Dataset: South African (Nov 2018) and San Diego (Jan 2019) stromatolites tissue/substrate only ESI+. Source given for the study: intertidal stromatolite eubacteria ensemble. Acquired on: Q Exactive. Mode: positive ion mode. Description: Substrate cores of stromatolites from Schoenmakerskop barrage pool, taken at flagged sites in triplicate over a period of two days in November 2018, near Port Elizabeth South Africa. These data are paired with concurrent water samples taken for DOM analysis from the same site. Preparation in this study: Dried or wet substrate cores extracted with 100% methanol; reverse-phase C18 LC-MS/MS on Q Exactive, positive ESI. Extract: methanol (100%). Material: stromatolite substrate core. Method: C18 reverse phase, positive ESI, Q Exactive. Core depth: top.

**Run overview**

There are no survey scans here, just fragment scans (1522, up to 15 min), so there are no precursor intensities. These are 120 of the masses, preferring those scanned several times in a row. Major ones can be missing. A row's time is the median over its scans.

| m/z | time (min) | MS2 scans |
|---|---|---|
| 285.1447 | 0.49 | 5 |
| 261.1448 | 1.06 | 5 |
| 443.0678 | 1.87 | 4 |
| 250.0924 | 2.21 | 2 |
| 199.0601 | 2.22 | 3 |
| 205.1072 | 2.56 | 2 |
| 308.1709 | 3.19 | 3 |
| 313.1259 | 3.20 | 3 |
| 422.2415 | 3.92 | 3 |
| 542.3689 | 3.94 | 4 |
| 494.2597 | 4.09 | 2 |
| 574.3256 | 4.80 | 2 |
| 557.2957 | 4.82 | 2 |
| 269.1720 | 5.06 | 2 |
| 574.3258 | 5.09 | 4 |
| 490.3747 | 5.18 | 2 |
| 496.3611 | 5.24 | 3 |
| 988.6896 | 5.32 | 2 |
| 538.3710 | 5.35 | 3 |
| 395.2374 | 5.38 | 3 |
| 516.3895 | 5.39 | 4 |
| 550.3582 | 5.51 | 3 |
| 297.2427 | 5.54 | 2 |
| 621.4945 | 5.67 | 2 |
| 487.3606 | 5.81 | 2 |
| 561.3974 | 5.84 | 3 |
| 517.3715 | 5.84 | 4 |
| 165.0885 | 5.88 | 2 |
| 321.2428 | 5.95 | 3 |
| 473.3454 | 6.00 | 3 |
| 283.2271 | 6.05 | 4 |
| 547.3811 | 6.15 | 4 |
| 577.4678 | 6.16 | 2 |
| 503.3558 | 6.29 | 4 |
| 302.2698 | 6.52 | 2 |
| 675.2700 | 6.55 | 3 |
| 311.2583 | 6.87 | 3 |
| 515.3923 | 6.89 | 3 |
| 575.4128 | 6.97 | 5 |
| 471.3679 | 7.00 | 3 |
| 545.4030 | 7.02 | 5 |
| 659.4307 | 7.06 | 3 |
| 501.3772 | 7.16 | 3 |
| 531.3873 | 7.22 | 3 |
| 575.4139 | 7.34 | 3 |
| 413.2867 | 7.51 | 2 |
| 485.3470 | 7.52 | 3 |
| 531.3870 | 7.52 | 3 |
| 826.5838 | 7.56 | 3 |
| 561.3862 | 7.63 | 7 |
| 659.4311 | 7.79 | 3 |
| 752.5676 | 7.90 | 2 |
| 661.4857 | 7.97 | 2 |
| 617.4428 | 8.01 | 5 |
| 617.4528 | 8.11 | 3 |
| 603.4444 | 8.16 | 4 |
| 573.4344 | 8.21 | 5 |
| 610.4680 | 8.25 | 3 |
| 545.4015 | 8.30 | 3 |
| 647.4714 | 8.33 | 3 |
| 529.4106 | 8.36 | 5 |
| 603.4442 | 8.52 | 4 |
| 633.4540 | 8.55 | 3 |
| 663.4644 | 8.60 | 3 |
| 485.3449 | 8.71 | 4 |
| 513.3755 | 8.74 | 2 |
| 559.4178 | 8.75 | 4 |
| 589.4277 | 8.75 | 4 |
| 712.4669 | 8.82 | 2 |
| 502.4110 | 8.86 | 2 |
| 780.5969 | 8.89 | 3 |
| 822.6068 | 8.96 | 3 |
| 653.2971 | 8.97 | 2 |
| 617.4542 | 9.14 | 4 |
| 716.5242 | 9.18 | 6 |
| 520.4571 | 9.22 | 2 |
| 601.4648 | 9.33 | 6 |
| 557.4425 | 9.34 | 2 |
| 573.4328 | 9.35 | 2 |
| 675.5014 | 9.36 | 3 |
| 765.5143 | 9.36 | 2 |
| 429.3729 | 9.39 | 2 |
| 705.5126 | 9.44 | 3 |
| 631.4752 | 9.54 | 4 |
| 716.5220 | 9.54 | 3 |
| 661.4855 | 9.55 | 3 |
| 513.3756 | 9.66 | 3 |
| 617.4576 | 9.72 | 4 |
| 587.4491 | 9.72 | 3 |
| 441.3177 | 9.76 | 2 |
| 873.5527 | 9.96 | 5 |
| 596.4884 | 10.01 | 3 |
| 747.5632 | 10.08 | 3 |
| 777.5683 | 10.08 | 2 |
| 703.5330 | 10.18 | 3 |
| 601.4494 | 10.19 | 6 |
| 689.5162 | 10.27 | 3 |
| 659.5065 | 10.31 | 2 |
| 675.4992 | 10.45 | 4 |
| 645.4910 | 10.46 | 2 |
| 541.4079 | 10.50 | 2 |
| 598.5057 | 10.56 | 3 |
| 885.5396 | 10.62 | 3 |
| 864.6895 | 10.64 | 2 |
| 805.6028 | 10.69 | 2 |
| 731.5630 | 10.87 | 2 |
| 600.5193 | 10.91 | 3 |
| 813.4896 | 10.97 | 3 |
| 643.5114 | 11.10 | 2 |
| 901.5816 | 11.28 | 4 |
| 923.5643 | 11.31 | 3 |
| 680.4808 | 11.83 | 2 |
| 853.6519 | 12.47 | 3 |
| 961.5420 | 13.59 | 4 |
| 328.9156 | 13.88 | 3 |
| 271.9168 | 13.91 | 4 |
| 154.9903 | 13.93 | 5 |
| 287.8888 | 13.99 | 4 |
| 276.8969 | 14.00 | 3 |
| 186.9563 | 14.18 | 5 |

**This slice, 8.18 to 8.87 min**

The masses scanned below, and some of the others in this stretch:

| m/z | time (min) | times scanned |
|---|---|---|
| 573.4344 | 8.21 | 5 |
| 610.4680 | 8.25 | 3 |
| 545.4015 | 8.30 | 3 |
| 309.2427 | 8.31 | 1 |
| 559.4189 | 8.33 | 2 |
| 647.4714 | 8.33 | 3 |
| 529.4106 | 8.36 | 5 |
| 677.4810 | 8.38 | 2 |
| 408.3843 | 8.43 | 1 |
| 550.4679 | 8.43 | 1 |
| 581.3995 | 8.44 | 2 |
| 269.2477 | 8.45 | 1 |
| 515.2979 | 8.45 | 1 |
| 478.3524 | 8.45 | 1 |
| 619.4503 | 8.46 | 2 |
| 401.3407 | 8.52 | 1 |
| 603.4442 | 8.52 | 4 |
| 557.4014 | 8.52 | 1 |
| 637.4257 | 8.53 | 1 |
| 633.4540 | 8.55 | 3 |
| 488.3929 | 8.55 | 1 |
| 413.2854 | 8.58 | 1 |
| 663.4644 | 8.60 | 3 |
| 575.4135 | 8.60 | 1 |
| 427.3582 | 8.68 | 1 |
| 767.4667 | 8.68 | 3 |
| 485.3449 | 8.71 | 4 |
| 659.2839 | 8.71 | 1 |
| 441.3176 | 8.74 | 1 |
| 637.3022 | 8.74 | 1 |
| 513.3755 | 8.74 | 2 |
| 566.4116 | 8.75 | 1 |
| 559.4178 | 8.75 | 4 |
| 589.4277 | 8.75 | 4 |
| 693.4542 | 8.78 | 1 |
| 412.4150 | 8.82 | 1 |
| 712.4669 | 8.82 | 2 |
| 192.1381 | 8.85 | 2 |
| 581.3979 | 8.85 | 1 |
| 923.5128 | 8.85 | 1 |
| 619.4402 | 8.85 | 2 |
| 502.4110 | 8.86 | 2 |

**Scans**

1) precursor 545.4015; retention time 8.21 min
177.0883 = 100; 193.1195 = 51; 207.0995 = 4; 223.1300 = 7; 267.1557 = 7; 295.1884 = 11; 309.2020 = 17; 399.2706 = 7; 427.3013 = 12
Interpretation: Tentative composition C26H53N6O6+. Estimated probability 0.54.
Peak formulas, by exact mass: m/z 177.0883 C7H9N6+; m/z 193.1195 C8H13N6+; m/z 207.0995 C8H11N6O+; m/z 295.1884 C13H23N6O2+; m/z 309.2020 C13H29N2O6+; m/z 399.2706 C18H35N6O4+; m/z 427.3013 C20H39N6O4+

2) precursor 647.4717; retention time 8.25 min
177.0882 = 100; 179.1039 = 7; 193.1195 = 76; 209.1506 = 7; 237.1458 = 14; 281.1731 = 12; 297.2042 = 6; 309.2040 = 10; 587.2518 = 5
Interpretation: Ranked ion formulas (unconfirmed): C33H68NaO10+ 0.17.

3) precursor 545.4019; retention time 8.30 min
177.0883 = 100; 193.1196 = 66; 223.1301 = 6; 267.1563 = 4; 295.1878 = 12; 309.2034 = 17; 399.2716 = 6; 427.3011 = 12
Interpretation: Tentative composition C26H53N6O6+. Estimated probability 0.54.
Peak formulas, by exact mass: m/z 177.0883 C7H9N6+; m/z 193.1196 C8H13N6+; m/z 309.2034 C13H29N2O6+; m/z 399.2716 C18H35N6O4+; m/z 427.3011 C20H39N6O4+

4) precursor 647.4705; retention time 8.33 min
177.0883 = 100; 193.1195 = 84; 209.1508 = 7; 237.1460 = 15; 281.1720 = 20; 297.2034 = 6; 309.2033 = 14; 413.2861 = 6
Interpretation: Ranked ion formulas (unconfirmed): C33H68NaO10+ 0.15.

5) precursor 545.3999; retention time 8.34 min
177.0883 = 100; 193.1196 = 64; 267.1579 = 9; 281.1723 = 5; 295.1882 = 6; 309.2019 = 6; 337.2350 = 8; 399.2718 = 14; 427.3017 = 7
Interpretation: Tentative composition C26H53N6O6+. Estimated probability 0.54.
Peak formulas, by exact mass: m/z 177.0883 C7H9N6+; m/z 193.1196 C8H13N6+; m/z 295.1882 C13H23N6O2+; m/z 309.2019 C13H29N2O6+; m/z 337.2350 C15H33N2O6+; m/z 399.2718 C18H35N6O4+; m/z 427.3017 C20H39N6O4+

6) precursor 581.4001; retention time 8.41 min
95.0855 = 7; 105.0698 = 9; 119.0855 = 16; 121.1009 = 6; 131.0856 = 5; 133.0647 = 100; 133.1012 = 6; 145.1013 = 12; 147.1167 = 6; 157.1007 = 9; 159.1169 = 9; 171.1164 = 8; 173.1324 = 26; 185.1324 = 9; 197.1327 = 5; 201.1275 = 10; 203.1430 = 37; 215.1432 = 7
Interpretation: Composition C40H53O3+; not identified further. Estimated probability 0.96. Class: Prenol lipids.
Peak formulas, by exact mass: m/z 95.0855 C7H11+; m/z 105.0698 C8H9+; m/z 119.0855 C9H11+; m/z 121.1009 C9H13+; m/z 131.0856 C10H11+; m/z 133.0647 C9H9O+; m/z 133.1012 C10H13+; m/z 145.1013 C11H13+; m/z 147.1167 C11H15+; m/z 157.1007 C12H13+; m/z 159.1169 C12H15+; m/z 171.1164 C13H15+; m/z 173.1324 C13H17+; m/z 185.1324 C14H17+; m/z 197.1327 C15H17+; m/z 201.1275 C14H17O+; m/z 203.1430 C14H19O+; m/z 215.1432 C15H19O+

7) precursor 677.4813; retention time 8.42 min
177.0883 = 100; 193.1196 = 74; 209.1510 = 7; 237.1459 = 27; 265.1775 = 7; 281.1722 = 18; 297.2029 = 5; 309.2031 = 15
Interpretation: Ranked ion formulas (unconfirmed): C34H70NaO11+ 0.14.

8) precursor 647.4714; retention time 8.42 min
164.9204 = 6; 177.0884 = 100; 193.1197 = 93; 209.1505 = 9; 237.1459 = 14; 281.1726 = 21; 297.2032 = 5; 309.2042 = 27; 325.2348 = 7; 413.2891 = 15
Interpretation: Ranked ion formulas (unconfirmed): C33H68NaO10+ 0.33.

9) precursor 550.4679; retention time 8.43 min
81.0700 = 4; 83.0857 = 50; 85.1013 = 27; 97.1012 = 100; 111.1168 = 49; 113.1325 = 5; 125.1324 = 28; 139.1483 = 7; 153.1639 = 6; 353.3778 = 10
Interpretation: C30H64NO7+; most likely C30H60O7 as [M+NH4]+. No structure assigned. Estimated probability 0.84.
Peak formulas, by exact mass: m/z 81.0700 C6H9+; m/z 83.0857 C6H11+; m/z 85.1013 C6H13+; m/z 97.1012 C7H13+; m/z 111.1168 C8H15+; m/z 113.1325 C8H17+; m/z 125.1324 C9H17+; m/z 139.1483 C10H19+; m/z 153.1639 C11H21+; m/z 353.3778 C24H49O+

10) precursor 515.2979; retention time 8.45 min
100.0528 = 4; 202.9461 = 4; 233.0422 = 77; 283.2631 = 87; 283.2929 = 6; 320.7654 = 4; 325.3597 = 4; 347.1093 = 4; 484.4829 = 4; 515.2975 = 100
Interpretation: Tentative composition C28H44NaO7+. Estimated probability 0.61.
Peak formulas, by exact mass: m/z 233.0422 C10H10NaO5+; m/z 283.2631 C18H35O2+; m/z 347.1093 C16H20NaO7+; m/z 515.2975 C28H44NaO7+ precursor

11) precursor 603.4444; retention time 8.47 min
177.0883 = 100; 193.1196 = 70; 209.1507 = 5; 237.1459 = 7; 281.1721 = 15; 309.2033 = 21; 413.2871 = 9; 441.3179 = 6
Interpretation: No confident match or formula.

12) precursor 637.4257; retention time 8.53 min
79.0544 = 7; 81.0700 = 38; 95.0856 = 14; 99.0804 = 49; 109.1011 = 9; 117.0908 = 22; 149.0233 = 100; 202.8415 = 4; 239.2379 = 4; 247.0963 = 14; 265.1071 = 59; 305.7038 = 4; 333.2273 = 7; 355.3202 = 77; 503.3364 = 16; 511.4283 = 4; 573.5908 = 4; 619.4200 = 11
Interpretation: By mass alone: 109.1011 C8H13+, 95.0856 C7H11+, 81.0700 C6H9+, 79.0544 C6H7+. Ranked ion formulas (unconfirmed): C34H62NaO9+ 0.09.

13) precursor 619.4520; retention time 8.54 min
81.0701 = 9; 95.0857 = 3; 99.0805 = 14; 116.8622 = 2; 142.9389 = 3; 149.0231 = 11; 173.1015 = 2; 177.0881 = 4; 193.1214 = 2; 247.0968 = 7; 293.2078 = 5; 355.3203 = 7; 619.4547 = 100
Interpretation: By mass alone: 99.0805 C6H11O+, 95.0857 C7H11+, 81.0701 C6H9+. Ranked ion formulas (unconfirmed): C35H64NaO7+ 0.09.

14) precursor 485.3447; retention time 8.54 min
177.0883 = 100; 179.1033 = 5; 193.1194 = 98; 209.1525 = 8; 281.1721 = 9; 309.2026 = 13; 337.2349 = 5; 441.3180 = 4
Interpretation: No annotation.

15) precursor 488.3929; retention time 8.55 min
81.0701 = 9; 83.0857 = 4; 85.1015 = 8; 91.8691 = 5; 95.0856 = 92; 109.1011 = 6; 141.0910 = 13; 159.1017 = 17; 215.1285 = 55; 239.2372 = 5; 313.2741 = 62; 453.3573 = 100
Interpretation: Tentative composition C27H54NO6+.
Peak formulas, by exact mass: m/z 81.0701 C6H9+; m/z 83.0857 C6H11+; m/z 85.1015 C6H13+; m/z 95.0856 C7H11+; m/z 109.1011 C8H13+; m/z 141.0910 C8H13O2+; m/z 159.1017 C8H15O3+; m/z 215.1285 C11H19O4+; m/z 239.2372 C16H31O+; m/z 313.2741 C19H37O3+; m/z 453.3573 C27H49O5+ (loss of H2O + NH3)

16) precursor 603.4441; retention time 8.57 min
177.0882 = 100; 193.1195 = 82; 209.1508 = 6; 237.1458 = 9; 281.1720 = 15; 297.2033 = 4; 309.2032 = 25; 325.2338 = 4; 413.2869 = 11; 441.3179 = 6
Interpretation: No annotation.

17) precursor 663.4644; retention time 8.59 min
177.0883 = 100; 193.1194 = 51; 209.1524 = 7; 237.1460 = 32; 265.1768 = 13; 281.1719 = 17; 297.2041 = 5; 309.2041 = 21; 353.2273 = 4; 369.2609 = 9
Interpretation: Ranked ion formulas (unconfirmed): C33H68NaO11+ 0.20.

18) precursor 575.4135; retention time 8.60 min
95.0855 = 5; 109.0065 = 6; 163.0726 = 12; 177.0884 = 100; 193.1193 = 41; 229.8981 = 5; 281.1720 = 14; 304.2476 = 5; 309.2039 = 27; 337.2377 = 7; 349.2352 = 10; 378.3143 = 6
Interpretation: Not annotated.

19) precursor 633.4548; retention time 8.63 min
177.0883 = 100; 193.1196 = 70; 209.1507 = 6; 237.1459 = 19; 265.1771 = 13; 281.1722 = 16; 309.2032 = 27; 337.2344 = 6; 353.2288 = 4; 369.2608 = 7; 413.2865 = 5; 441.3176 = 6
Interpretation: Not annotated.

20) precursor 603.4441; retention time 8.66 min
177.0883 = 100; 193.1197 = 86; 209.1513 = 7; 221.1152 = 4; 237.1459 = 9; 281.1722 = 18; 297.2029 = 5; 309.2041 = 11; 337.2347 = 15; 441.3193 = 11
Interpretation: Not annotated.

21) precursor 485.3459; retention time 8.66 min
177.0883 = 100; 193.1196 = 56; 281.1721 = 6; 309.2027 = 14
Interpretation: Ranked ion formulas (unconfirmed): C25H50NaO7+ 0.20.

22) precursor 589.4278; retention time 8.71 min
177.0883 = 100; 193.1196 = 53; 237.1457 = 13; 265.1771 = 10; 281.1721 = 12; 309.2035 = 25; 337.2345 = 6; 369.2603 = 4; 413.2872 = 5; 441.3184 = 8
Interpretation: Unknown.

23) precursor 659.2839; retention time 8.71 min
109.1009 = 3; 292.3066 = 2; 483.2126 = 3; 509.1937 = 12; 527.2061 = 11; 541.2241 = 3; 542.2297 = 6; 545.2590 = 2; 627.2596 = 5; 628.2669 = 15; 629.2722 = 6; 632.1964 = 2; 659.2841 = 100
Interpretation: C37H40N4NaO6+; most likely C37H40N4O6 as [M+Na]+. No structure assigned. Estimated probability 0.71. Class: Tetrapyrroles and derivatives.
Peak formulas, by exact mass: m/z 109.1009 C8H13+; m/z 527.2061 C31H28N4NaO3+; m/z 545.2590 C36H35NO4+•; m/z 627.2596 C36H36N4NaO5+ (loss of CH4O); m/z 628.2669 C36H37N4NaO5+•; m/z 659.2841 C37H40N4NaO6+ precursor
Chance of each structure for C37H40N4O6 [M+Na]+: C=CC1=C(C)C2=CC3=NC(=C(CC(=O)OC)C4=NC(=CC5=NC(=CC1=N2)C(C)=C5CC)C(C)=C4C(=O)OC)C(CCC(=O)OC)C3C, p=0.19; C=Cc1c2[nH]c(c1C)C=C1NC(=C3c4[nH]c(c(C)c4C(=O)C3C(=O)OC)C=c3[nH]c(c(C=O)c3CC)=C2)C(CCC(=O)OCC)C1C, p=0.19; not listed, p=0.62

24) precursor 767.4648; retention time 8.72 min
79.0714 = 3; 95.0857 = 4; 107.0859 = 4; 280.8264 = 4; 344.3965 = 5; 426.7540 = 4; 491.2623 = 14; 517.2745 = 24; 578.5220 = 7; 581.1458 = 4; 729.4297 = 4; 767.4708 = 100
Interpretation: By mass alone: 107.0859 C8H11+, 95.0857 C7H11+.

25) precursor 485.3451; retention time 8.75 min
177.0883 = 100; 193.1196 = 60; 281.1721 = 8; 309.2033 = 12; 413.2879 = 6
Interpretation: Ranked ion formulas (unconfirmed): C25H50NaO7+ 0.46.

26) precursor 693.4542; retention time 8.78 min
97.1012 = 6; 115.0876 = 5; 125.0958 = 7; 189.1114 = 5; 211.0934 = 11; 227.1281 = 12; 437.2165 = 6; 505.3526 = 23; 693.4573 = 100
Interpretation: Tentative composition C37H66NaO10+.
Peak formulas, by exact mass: m/z 97.1012 C7H13+; m/z 125.0958 C8H13O+; m/z 189.1114 C9H17O4+; m/z 211.0934 C9H16NaO4+; m/z 227.1281 C12H19O4+; m/z 437.2165 C21H34NaO8+; m/z 693.4573 C37H66NaO10+ precursor

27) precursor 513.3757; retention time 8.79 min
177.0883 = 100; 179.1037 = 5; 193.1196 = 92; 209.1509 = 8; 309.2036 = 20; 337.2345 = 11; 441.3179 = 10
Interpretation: Ranked ion formulas (unconfirmed): C27H54NaO7+ 0.42.

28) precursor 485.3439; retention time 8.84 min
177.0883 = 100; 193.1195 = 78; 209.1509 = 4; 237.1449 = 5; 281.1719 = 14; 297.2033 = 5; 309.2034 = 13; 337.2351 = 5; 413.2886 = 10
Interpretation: Ranked ion formulas (unconfirmed): C25H50NaO7+ 0.15.

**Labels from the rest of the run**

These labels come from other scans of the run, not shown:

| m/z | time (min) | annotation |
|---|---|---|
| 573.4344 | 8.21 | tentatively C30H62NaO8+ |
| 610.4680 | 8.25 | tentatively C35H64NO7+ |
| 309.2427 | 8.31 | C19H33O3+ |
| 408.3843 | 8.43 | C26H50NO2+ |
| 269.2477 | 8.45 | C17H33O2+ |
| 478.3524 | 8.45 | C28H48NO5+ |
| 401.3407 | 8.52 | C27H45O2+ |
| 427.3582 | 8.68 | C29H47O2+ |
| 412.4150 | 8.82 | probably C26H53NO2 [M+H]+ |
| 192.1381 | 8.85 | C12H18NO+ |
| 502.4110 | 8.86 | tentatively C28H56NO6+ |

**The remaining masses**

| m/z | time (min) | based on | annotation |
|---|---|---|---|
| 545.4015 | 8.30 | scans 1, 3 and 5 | tentatively C26H53N6O6+ |
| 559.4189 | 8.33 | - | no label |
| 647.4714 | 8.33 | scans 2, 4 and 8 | no label |
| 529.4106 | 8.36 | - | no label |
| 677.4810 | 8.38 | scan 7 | no label |
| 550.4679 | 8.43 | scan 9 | probably C30H60O7 [M+NH4]+ |
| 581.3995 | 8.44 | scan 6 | C40H53O3+ |
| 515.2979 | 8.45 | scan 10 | tentatively C28H44NaO7+ |
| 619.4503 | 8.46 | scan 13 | no label |
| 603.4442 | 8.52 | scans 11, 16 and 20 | no label |
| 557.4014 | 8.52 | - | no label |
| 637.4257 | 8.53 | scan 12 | no label |
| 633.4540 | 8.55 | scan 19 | no label |
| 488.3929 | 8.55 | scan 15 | tentatively C27H54NO6+ |
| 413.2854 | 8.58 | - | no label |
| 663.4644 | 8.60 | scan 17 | no label |
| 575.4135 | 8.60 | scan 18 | no label |
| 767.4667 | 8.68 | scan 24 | no label |
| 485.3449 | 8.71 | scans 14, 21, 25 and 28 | no label |
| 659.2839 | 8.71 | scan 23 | probably C37H40N4O6 [M+Na]+ |
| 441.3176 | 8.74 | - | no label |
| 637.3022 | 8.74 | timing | probably [M+H]+ of the molecule that gives 659.2839 (C37H40N4O6) |
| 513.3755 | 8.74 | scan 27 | no label |
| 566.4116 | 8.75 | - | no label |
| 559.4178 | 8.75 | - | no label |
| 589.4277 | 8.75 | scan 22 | no label |
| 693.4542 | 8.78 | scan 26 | tentatively C37H66NaO10+ |
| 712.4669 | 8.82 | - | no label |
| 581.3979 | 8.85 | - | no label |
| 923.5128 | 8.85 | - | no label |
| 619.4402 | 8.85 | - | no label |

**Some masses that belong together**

- At 8.71 min, 2 masses probably come from one molecule, C37H40N4O6: 659.2839 [M+Na]+ and 637.3022 [M+H]+.